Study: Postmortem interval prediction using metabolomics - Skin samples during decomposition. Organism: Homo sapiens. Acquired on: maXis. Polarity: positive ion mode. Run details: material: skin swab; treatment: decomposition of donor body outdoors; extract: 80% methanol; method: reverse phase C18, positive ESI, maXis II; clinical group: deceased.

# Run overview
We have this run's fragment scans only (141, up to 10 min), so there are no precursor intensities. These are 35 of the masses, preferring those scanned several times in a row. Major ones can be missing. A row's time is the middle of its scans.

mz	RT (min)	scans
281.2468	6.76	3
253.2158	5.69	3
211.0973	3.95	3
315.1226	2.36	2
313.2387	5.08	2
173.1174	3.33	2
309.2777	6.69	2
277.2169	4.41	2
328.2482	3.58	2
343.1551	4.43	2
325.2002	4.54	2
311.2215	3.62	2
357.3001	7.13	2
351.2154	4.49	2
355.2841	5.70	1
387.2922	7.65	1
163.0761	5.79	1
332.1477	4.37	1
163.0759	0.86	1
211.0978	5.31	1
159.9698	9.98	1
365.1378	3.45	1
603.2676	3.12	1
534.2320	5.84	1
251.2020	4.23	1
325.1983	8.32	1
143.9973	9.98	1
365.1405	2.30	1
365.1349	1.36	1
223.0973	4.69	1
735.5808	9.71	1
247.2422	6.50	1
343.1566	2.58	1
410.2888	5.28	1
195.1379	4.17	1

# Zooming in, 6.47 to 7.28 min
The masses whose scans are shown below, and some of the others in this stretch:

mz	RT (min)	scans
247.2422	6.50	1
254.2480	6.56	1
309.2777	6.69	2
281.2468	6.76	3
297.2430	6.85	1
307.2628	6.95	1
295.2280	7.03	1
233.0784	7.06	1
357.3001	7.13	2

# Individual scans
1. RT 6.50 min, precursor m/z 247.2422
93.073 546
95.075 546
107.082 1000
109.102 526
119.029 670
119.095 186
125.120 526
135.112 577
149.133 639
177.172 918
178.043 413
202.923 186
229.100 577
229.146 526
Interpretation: Small ions: 149.133 C11H17+, 109.102 C8H13+.

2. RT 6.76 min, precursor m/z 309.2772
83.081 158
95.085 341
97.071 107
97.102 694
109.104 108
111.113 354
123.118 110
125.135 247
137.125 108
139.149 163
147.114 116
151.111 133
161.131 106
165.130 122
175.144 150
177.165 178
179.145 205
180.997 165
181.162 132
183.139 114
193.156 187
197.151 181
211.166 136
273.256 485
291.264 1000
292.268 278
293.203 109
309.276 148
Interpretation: The ion is C20H37O2+.

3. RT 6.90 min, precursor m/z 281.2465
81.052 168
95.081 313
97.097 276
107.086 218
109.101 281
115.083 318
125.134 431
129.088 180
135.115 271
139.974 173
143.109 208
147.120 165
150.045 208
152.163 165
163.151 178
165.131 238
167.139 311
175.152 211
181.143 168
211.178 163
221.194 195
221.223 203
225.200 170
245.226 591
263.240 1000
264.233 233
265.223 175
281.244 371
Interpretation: Tentatively the lipid FA 18:2 (C18H32O2, [M+H]+). Some main peaks are unassigned, so the spectrum may be mixed.

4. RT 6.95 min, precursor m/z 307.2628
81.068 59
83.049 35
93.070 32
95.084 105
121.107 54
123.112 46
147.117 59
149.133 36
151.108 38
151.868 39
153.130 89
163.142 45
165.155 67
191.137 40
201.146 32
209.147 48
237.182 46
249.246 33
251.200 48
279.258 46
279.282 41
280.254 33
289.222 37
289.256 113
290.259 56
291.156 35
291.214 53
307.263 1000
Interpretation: The ion is C20H35O2+.

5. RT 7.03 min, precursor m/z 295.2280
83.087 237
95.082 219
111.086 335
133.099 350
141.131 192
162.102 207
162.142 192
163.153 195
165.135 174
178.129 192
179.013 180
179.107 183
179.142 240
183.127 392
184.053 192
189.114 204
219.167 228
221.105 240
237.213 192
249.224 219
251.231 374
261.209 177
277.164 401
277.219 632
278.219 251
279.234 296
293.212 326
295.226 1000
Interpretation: Ion formula probably C18H31O3+. Some main peaks are unassigned, so the spectrum may be mixed.

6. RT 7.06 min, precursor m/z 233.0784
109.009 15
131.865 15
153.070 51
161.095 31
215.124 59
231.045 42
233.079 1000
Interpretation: Ion formula probably C11H14NaO4+. A better scan would help confirm this.

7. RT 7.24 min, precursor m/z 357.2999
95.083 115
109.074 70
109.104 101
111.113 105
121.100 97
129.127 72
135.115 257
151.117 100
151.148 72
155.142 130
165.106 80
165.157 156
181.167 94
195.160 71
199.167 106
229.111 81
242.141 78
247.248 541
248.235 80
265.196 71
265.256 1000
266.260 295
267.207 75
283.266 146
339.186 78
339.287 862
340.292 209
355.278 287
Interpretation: Likely formula C21H40O4 ([M+H]+, ion C21H41O4+). Some main peaks are unassigned, so the spectrum may be mixed.

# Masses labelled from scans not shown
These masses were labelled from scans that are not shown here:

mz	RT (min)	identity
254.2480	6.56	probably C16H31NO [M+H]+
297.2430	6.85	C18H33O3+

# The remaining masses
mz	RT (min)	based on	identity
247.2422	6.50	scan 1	not assigned
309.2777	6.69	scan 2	probably C20H37O2+
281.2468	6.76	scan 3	tentatively FA 18:2, C18H32O2 [M+H]+ (the spectrum may be mixed)
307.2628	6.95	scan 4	probably C20H35O2+
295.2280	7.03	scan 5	tentatively C18H31O3+ (the spectrum may be mixed)
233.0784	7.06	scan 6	tentatively C11H14NaO4+
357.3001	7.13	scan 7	probably C21H40O4 [M+H]+ (the spectrum may be mixed)